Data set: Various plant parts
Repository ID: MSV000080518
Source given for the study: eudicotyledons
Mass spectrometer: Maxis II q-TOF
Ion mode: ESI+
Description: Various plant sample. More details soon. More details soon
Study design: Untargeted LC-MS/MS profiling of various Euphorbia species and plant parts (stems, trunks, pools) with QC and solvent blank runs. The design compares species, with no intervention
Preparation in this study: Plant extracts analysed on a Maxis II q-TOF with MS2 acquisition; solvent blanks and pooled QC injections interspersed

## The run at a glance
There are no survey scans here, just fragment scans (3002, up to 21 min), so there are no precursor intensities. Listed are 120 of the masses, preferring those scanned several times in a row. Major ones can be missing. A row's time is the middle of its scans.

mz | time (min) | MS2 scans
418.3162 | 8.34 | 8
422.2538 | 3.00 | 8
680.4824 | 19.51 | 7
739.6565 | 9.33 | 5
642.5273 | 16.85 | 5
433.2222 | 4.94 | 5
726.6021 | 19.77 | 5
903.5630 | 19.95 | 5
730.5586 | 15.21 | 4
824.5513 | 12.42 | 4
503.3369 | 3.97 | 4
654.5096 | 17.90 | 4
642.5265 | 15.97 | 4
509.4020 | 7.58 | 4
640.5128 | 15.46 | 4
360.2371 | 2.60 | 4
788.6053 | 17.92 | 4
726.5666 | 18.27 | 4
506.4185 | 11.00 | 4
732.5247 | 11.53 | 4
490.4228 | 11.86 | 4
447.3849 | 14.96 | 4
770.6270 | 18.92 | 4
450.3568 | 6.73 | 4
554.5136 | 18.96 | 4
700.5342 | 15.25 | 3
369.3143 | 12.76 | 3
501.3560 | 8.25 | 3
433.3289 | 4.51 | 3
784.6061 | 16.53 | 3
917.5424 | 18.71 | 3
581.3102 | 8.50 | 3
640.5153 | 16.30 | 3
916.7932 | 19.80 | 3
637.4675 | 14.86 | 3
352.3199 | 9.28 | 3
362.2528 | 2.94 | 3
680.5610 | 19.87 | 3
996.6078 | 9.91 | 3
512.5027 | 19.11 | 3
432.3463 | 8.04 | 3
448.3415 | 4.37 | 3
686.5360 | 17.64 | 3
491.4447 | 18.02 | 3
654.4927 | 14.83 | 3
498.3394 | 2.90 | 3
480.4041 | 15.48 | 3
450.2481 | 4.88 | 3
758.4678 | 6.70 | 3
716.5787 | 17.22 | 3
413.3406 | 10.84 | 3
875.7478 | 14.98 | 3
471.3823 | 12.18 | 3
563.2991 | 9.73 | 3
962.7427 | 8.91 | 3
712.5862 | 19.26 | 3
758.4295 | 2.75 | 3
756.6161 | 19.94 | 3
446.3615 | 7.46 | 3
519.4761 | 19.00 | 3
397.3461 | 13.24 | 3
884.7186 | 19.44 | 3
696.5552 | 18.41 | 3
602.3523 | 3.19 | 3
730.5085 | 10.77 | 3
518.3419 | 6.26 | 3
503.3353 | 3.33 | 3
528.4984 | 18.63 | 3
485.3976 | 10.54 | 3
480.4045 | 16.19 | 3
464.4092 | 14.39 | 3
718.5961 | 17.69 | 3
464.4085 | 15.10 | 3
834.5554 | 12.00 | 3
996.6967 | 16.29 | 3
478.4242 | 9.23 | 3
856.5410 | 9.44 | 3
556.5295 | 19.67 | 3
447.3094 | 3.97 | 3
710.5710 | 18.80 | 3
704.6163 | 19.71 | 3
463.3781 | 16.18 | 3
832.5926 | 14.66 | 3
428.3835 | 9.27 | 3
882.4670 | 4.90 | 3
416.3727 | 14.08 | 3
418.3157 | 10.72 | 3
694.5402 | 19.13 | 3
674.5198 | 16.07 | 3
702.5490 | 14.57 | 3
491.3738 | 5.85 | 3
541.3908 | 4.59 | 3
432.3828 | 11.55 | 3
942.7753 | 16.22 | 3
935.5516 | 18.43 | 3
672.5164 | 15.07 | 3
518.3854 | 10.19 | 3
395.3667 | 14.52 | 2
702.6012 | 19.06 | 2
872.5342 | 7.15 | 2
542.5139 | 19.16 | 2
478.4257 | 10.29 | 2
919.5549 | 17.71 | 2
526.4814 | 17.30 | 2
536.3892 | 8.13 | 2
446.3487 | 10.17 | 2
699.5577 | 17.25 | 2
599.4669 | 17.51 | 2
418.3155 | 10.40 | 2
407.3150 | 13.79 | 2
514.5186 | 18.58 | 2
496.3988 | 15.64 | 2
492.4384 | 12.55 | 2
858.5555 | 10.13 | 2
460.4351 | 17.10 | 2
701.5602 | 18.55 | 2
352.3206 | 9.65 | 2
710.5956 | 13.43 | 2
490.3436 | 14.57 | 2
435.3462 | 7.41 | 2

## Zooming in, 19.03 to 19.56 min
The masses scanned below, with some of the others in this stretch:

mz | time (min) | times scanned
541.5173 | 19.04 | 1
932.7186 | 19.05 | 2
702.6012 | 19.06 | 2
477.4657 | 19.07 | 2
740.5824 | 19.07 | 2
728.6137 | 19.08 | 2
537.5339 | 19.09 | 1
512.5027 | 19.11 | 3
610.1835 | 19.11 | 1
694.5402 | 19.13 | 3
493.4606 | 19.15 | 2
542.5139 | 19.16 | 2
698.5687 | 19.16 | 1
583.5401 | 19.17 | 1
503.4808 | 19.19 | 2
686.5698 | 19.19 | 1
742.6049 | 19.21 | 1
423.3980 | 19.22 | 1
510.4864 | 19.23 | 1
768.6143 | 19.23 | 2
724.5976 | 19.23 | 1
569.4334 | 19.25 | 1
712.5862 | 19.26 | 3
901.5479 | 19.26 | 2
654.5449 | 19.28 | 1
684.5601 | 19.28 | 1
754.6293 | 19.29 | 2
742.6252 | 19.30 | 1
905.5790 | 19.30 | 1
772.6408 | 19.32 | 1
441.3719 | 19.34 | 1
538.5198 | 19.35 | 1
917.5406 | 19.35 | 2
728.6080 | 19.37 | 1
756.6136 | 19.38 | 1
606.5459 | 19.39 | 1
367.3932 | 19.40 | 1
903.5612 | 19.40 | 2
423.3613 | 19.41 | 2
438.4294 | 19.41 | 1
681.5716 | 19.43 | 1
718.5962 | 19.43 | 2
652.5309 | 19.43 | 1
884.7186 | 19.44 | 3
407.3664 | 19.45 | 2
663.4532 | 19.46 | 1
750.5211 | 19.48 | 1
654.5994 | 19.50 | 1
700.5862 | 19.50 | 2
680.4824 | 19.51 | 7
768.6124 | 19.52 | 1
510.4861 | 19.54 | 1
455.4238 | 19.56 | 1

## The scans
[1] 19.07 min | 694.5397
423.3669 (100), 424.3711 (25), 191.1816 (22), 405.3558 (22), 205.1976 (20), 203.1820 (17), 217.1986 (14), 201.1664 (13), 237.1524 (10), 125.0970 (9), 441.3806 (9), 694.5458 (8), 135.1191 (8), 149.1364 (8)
Best ion formula, uncertain: C44H72NO5+.
Annotated peaks:
- m/z 125.0970 C8H13O+
- m/z 405.3558 C23H49O5+
- m/z 694.5458 precursor

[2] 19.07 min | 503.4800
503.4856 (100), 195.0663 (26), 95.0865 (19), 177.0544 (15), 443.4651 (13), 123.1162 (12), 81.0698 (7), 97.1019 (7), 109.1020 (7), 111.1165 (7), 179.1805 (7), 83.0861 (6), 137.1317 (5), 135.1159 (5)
By mass alone: 111.1165 C8H15+, 109.1020 C8H13+, 97.1019 C7H13+, 95.0865 C7H11+, 83.0861 C6H11+.

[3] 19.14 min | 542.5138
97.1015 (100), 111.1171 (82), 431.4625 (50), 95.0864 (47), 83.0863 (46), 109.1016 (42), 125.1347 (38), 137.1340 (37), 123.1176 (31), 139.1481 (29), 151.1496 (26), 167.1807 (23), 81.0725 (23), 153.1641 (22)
Ion C33H68NO4+, likely [M+NH4]+ of C33H64O4; structure open.
Annotated peaks:
- m/z 83.0863 C6H11+
- m/z 95.0864 C7H11+
- m/z 97.1015 C7H13+
- m/z 109.1016 C8H13+
- m/z 111.1171 C8H15+
- m/z 137.1340 C10H17+
- m/z 139.1481 C10H19+
- m/z 151.1496 C11H19+
- m/z 153.1641 C11H21+
- m/z 167.1807 C12H23+
- m/z 431.4625 C31H59+

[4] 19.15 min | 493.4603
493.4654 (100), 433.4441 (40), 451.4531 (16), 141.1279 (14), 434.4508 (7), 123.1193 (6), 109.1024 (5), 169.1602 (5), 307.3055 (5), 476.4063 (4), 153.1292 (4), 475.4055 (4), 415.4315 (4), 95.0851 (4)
Precursor loses C2H2O to 451.4531. Tentative formulas, best first: C32H61O3+, score 0.63. The first would be C32H60O3 as [M+H]+. If C32H61O3+: assigned product ions: 451.4531 C30H59O2+, 433.4441 C30H57O+, 415.4315 C30H55+, 169.1602 C11H21O+, 141.1279 C9H17O+, 109.1024 C8H13+, 95.0851 C7H11+.

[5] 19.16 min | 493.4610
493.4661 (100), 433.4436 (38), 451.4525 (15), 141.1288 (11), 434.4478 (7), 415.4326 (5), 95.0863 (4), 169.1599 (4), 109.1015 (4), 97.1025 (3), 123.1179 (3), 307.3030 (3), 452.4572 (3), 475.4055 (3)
Level 4: C32H61O3+.
Annotated peaks:
- m/z 95.0863 C7H11+
- m/z 97.1025 C7H13+
- m/z 109.1015 C8H13+
- m/z 141.1288 C9H17O+
- m/z 169.1599 C11H21O+
- m/z 415.4326 C30H55+ (loss of C2H6O3)
- m/z 433.4436 C30H57O+ (loss of C2H4O2)
- m/z 451.4525 C30H59O2+ (loss of C2H2O)
- m/z 493.4661 precursor

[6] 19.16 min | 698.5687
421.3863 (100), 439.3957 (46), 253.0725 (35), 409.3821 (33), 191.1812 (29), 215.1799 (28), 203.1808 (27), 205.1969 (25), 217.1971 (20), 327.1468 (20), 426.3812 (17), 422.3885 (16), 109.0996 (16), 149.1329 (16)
No confident match or formula.

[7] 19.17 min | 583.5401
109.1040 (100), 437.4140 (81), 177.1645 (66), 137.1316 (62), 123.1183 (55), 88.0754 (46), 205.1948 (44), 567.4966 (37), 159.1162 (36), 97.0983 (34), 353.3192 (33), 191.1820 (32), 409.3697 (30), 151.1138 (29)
The ion is C35H71N2O4+. This ion alone may not settle the call.
Annotated peaks:
- m/z 88.0754 C4H10NO+
- m/z 137.1316 C10H17+
- m/z 177.1645 C13H21+
- m/z 205.1948 C15H25+
- m/z 353.3192 C21H41N2O2+
- m/z 409.3697 C26H49O3+

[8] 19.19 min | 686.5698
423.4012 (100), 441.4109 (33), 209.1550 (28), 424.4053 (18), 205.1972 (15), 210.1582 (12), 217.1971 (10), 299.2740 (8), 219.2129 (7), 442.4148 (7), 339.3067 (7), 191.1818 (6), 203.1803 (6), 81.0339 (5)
Best ion formula, uncertain: C43H76NO5+.
Annotated peaks:
- m/z 81.0339 C5H5O+
- m/z 203.1803 C15H23+
- m/z 209.1550 C13H21O2+
- m/z 217.1971 C16H25+
- m/z 219.2129 C16H27+
- m/z 299.2740 C22H35+
- m/z 339.3067 C25H39+
- m/z 423.4012 C31H51+
- m/z 441.4109 C31H53O+

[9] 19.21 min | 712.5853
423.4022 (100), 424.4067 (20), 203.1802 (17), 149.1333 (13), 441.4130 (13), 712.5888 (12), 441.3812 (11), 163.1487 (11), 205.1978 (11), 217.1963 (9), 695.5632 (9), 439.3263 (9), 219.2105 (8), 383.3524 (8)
Tentative formulas, best first: C45H78NO5+, score 0.54. The first would be C45H74O5 as [M+NH4]+. If C45H78NO5+: fragment formulas: 695.5632 C45H75O5+, 441.4130 C31H53O+, 423.4022 C31H51+, 383.3524 C24H47O3+, 219.2105 C16H27+, 217.1963 C16H25+, 203.1802 C15H23+.

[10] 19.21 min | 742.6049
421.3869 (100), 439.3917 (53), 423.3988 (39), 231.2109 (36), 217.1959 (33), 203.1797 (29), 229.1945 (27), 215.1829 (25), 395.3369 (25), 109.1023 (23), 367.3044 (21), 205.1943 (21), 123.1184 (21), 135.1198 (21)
By mass alone: 109.1023 C8H13+.

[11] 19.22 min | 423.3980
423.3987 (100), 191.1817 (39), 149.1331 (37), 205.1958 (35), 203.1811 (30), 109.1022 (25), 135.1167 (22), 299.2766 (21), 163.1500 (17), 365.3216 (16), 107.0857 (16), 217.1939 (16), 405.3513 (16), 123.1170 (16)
Best ion formula, uncertain: C31H51+.
Annotated peaks:
- m/z 107.0857 C8H11+
- m/z 109.1022 C8H13+
- m/z 203.1811 C15H23+
- m/z 205.1958 C15H25+
- m/z 217.1939 C16H25+
- m/z 365.3216 C27H41+ (loss of C4H10)
- m/z 423.3987 precursor

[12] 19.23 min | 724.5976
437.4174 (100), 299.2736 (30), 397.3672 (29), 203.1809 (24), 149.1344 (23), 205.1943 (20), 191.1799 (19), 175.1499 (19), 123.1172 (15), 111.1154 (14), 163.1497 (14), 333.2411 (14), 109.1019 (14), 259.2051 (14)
By mass alone: 111.1154 C8H15+, 109.1019 C8H13+.

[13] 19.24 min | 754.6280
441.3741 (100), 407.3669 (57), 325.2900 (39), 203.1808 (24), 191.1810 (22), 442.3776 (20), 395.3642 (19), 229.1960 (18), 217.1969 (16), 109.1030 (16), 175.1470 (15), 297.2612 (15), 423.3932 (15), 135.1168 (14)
Unknown.

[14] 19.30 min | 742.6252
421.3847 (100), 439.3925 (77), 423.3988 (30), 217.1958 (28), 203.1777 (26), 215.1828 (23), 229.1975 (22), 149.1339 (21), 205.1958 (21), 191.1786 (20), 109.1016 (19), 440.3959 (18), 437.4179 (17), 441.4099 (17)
By mass alone: 109.1016 C8H13+.

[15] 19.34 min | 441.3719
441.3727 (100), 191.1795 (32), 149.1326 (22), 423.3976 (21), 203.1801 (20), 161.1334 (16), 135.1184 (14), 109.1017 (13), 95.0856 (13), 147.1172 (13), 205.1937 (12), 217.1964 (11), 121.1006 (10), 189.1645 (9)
The ion is C30H49O2+.
Annotated peaks:
- m/z 95.0856 C7H11+
- m/z 109.1017 C8H13+
- m/z 189.1645 C14H21+
- m/z 191.1795 C14H23+
- m/z 203.1801 C15H23+
- m/z 205.1937 C15H25+
- m/z 217.1964 C16H25+
- m/z 441.3727 precursor

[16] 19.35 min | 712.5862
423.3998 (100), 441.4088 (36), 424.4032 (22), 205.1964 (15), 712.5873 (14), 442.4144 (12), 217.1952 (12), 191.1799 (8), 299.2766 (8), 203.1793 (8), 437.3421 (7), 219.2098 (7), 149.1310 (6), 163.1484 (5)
Tentative formulas, best first: C45H78NO5+, score 0.50. The first would be C45H74O5 as [M+NH4]+. If C45H78NO5+: assigned ions: 441.4088 C31H53O+, 437.3421 C30H45O2+, 423.3998 C31H51+, 219.2098 C16H27+, 217.1952 C16H25+, 205.1964 C15H25+, 203.1793 C15H23+, 191.1799 C14H23+.

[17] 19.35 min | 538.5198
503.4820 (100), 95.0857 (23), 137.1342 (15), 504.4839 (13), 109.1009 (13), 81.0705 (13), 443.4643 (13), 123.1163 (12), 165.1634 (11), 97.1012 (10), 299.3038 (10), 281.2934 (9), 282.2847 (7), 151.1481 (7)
Ion C34H68NO3+, likely [M+NH4]+ of C34H64O3; structure open.
Annotated peaks:
- m/z 81.0705 C6H9+
- m/z 95.0857 C7H11+
- m/z 97.1012 C7H13+
- m/z 109.1009 C8H13+
- m/z 151.1481 C11H19+
- m/z 165.1634 C12H21+
- m/z 443.4643 C32H59+
- m/z 503.4820 C34H63O2+ (loss of H2O + NH3)

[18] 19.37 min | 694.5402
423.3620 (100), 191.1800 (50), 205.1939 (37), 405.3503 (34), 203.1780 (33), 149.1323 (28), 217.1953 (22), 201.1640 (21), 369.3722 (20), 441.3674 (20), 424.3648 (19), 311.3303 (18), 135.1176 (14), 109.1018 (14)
By mass alone: 109.1018 C8H13+. Tentative formulas, best first: C44H72NO5+, score 0.26.

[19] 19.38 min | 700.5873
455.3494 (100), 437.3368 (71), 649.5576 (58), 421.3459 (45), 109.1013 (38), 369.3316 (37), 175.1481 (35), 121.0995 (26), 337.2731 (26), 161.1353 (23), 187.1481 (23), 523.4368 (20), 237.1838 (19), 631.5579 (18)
No annotation.

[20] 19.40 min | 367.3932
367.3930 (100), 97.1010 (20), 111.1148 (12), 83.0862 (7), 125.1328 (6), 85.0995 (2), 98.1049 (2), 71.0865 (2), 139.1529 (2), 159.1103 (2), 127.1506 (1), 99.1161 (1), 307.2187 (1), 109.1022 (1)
Best ion formula, uncertain: C25H51O+.
Candidates for C25H50O [M+H]+, with the chance of each:
- 0.10 3,7,11,15,19-pentamethylicos-2-en-1-ol, CC(=CCO)CCCC(C)CCCC(C)CCCC(C)CCCC(C)C
- 0.90 something else
Annotated peaks:
- m/z 71.0865 C5H11+
- m/z 83.0862 C6H11+
- m/z 85.0995 C6H13+
- m/z 97.1010 C7H13+
- m/z 99.1161 C7H15+
- m/z 109.1022 C8H13+
- m/z 111.1148 C8H15+
- m/z 125.1328 C9H17+
- m/z 367.3930 precursor

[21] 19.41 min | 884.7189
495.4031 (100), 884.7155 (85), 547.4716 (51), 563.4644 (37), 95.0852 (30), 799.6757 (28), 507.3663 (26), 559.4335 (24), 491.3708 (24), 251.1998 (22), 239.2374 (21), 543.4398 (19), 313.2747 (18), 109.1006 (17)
Unknown.

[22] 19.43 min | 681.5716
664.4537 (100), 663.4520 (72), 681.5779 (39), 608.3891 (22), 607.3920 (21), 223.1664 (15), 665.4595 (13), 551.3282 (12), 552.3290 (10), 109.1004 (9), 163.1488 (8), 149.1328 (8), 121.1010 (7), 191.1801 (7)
Not annotated.

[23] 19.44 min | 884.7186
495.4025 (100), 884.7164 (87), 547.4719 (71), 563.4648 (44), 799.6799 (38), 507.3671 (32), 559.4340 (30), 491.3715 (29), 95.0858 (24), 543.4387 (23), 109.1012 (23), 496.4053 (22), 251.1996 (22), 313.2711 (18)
By mass alone: 95.0858 C7H11+.

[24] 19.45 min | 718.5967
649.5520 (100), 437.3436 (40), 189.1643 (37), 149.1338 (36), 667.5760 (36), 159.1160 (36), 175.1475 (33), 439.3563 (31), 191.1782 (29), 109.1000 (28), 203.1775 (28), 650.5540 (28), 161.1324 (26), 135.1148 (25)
No annotation.

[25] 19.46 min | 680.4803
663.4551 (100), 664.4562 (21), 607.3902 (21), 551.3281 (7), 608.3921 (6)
Likely Tris(2,4-di-tert-butylphenyl)phosphate, CC(C)(C)c1ccc(OP(=O)(Oc2ccc(C(C)(C)C)cc2C(C)(C)C)Oc2ccc(C(C)(C)C)cc2C(C)(C)C)c(C(C)(C)C)c1 (C42H63O4P, [M+NH4]+). A better scan would help confirm this.
Candidates for C42H63O4P [M+NH4]+, with the chance of each:
- 0.71 Tris(2,4-di-tert-butylphenyl)phosphate, CC(C)(C)c1ccc(OP(=O)(Oc2ccc(C(C)(C)C)cc2C(C)(C)C)Oc2ccc(C(C)(C)C)cc2C(C)(C)C)c(C(C)(C)C)c1
- 0.29 something else
Annotated peaks:
- m/z 551.3281 C34H48O4P+
- m/z 607.3902 C38H56O4P+ (loss of C4H11N)
- m/z 663.4551 C42H64O4P+ (loss of NH3)

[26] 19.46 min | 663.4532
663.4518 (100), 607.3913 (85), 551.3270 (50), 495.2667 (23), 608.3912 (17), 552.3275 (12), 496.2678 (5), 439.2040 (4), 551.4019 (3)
Comes out with scan 25, and the two masses fit one molecule, C42H63O4P, as [M+NH4]+ there and [M+H]+ here. [M+H]+ of C42H63O4P. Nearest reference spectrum Tris(2,4-di-tert-butylphenyl)phosphate, c1(OP(=O)(Oc2ccc(C(C)(C)C)cc2C(C)(C)C)Oc2ccc(C(C)(C)C)cc2C(C)(C)C)ccc(C(C)(C)C)cc1C(C)(C)C; the fit is partial, so an isomer is as likely.
Annotated peaks:
- m/z 439.2040 C26H32O4P+
- m/z 495.2667 C30H40O4P+
- m/z 551.3270 C34H48O4P+
- m/z 607.3913 C38H56O4P+ (loss of C4H8)
- m/z 663.4518 precursor

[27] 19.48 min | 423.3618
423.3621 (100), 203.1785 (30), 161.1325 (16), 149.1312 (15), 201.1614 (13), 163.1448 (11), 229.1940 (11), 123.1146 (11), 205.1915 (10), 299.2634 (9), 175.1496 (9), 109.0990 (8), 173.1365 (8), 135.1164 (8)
The ion is C30H47O+.
Annotated peaks:
- m/z 109.0990 C8H13+
- m/z 201.1614 C15H21+
- m/z 203.1785 C15H23+
- m/z 229.1940 C17H25+
- m/z 423.3621 precursor

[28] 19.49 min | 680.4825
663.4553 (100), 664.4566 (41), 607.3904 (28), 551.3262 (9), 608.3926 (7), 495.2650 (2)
Tentatively Tris(2,4-di-tert-butylphenyl)phosphate, CC(C)(C)c1ccc(OP(=O)(Oc2ccc(C(C)(C)C)cc2C(C)(C)C)Oc2ccc(C(C)(C)C)cc2C(C)(C)C)c(C(C)(C)C)c1 (C42H63O4P, [M+NH4]+).
Candidates for C42H63O4P [M+NH4]+, with the chance of each:
- 0.67 Tris(2,4-di-tert-butylphenyl)phosphate, CC(C)(C)c1ccc(OP(=O)(Oc2ccc(C(C)(C)C)cc2C(C)(C)C)Oc2ccc(C(C)(C)C)cc2C(C)(C)C)c(C(C)(C)C)c1
- 0.33 something else
Annotated peaks:
- m/z 551.3262 C34H48O4P+
- m/z 607.3904 C38H56O4P+ (loss of C4H11N)
- m/z 663.4553 C42H64O4P+ (loss of NH3)

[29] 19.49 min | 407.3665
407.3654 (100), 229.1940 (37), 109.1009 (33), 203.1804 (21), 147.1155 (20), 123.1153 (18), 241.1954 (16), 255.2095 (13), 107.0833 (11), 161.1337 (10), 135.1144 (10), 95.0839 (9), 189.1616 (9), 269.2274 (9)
Best ion formula, uncertain: C30H47+. A better scan would help confirm this.
Annotated peaks:
- m/z 95.0839 C7H11+
- m/z 109.1009 C8H13+
- m/z 189.1616 C14H21+
- m/z 203.1804 C15H23+
- m/z 229.1940 C17H25+
- m/z 241.1954 C18H25+
- m/z 255.2095 C19H27+
- m/z 269.2274 C20H29+
- m/z 407.3654 precursor

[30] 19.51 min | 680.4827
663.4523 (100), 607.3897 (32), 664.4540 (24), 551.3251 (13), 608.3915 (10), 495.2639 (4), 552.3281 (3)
Tentatively Tris(2,4-di-tert-butylphenyl)phosphate, CC(C)(C)c1ccc(OP(=O)(Oc2ccc(C(C)(C)C)cc2C(C)(C)C)Oc2ccc(C(C)(C)C)cc2C(C)(C)C)c(C(C)(C)C)c1 (C42H63O4P, [M+NH4]+).
Candidates for C42H63O4P [M+NH4]+, with the chance of each:
- 0.66 Tris(2,4-di-tert-butylphenyl)phosphate, CC(C)(C)c1ccc(OP(=O)(Oc2ccc(C(C)(C)C)cc2C(C)(C)C)Oc2ccc(C(C)(C)C)cc2C(C)(C)C)c(C(C)(C)C)c1
- 0.34 something else
Annotated peaks:
- m/z 551.3251 C34H48O4P+
- m/z 607.3897 C38H56O4P+ (loss of C4H11N)
- m/z 663.4523 C42H64O4P+ (loss of NH3)

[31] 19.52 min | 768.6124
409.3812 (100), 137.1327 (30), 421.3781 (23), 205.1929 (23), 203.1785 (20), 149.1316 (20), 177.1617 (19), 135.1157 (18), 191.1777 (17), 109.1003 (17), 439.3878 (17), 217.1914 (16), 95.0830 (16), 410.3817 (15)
Best ion formula, uncertain: C48H82NO6+.
Annotated peaks:
- m/z 109.1003 C8H13+
- m/z 137.1327 C10H17+
- m/z 177.1617 C13H21+
- m/z 191.1777 C14H23+
- m/z 203.1785 C15H23+
- m/z 205.1929 C15H25+
- m/z 409.3812 C30H49+
- m/z 421.3781 C31H49+
- m/z 439.3878 C31H51O+

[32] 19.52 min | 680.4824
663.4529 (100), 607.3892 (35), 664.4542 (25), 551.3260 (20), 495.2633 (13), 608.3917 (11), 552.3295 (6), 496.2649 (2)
Tentatively Tris(2,4-di-tert-butylphenyl)phosphate, CC(C)(C)c1ccc(OP(=O)(Oc2ccc(C(C)(C)C)cc2C(C)(C)C)Oc2ccc(C(C)(C)C)cc2C(C)(C)C)c(C(C)(C)C)c1 (C42H63O4P, [M+NH4]+).
Candidates for C42H63O4P [M+NH4]+, with the chance of each:
- 0.66 Tris(2,4-di-tert-butylphenyl)phosphate, CC(C)(C)c1ccc(OP(=O)(Oc2ccc(C(C)(C)C)cc2C(C)(C)C)Oc2ccc(C(C)(C)C)cc2C(C)(C)C)c(C(C)(C)C)c1
- 0.34 something else
Annotated peaks:
- m/z 495.2633 C30H40O4P+
- m/z 551.3260 C34H48O4P+
- m/z 607.3892 C38H56O4P+ (loss of C4H11N)
- m/z 663.4529 C42H64O4P+ (loss of NH3)

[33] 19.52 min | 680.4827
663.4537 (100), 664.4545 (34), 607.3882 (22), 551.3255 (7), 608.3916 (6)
Best ion formula, uncertain: C42H67NO4P+.
Annotated peaks:
- m/z 551.3255 C34H48O4P+
- m/z 607.3882 C38H56O4P+ (loss of C4H11N)
- m/z 663.4537 C42H64O4P+ (loss of NH3)

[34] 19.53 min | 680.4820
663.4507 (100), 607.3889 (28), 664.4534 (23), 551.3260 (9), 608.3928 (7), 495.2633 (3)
Tentatively Tris(2,4-di-tert-butylphenyl)phosphate, CC(C)(C)c1ccc(OP(=O)(Oc2ccc(C(C)(C)C)cc2C(C)(C)C)Oc2ccc(C(C)(C)C)cc2C(C)(C)C)c(C(C)(C)C)c1 (C42H63O4P, [M+NH4]+).
Candidates for C42H63O4P [M+NH4]+, with the chance of each:
- 0.66 Tris(2,4-di-tert-butylphenyl)phosphate, CC(C)(C)c1ccc(OP(=O)(Oc2ccc(C(C)(C)C)cc2C(C)(C)C)Oc2ccc(C(C)(C)C)cc2C(C)(C)C)c(C(C)(C)C)c1
- 0.34 something else
Annotated peaks:
- m/z 551.3260 C34H48O4P+
- m/z 607.3889 C38H56O4P+ (loss of C4H11N)
- m/z 663.4507 C42H64O4P+ (loss of NH3)

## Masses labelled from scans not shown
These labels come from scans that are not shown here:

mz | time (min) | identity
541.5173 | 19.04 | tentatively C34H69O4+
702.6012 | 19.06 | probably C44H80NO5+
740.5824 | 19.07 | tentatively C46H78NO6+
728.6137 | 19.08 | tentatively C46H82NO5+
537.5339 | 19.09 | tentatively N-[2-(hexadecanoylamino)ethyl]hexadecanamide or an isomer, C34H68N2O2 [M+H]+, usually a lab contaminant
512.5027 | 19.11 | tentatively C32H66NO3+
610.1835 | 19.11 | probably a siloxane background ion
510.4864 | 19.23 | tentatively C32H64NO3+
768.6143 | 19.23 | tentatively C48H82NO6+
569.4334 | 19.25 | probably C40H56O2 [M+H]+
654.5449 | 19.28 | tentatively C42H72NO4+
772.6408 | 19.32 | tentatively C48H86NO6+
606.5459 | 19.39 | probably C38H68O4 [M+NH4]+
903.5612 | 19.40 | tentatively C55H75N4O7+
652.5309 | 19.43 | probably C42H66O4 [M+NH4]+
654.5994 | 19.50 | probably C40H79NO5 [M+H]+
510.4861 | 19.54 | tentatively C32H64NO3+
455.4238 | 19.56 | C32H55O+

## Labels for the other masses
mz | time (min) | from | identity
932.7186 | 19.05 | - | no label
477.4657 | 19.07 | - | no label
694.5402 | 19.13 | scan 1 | tentatively C44H72NO5+
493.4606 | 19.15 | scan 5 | C32H61O3+
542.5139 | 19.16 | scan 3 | probably C33H64O4 [M+NH4]+
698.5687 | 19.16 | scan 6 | no label
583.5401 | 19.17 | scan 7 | probably C35H71N2O4+
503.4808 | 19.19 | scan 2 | no label
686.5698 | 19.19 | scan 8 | tentatively C43H76NO5+
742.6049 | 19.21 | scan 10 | no label
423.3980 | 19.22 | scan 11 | tentatively C31H51+
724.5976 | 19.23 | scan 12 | no label
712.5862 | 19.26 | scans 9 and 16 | no label
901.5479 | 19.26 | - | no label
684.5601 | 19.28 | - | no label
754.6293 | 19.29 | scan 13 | no label
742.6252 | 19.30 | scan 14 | no label
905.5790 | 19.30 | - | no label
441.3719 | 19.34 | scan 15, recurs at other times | C30H49O2+ (perhaps background, or a peak's tail)
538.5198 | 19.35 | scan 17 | probably C34H64O3 [M+NH4]+
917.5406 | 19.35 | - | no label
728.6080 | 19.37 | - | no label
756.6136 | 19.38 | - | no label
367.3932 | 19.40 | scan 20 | tentatively C25H51O+
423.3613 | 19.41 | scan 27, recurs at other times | C30H47O+ (perhaps background, or a peak's tail)
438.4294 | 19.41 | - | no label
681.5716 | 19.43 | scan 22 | no label
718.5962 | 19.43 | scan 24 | no label
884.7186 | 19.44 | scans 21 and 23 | no label
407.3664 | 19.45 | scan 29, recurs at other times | tentatively C30H47+ (perhaps background, or a peak's tail)
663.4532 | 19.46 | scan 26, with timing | probably [M+H]+ of the molecule that gives 680.4824 (likely Tris(2,4-di-tert-butylphenyl)phosphate), usually a lab contaminant
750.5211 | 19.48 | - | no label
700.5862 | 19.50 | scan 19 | no label
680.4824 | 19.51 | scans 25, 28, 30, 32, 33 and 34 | likely Tris(2,4-di-tert-butylphenyl)phosphate, C42H63O4P [M+NH4]+, usually a lab contaminant
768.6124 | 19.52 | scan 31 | tentatively C48H82NO6+

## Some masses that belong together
- At 19.51 min, 2 masses probably come from one molecule, likely Tris(2,4-di-tert-butylphenyl)phosphate (C42H63O4P), usually a lab contaminant: 680.4824 [M+NH4]+ and 663.4532 [M+H]+.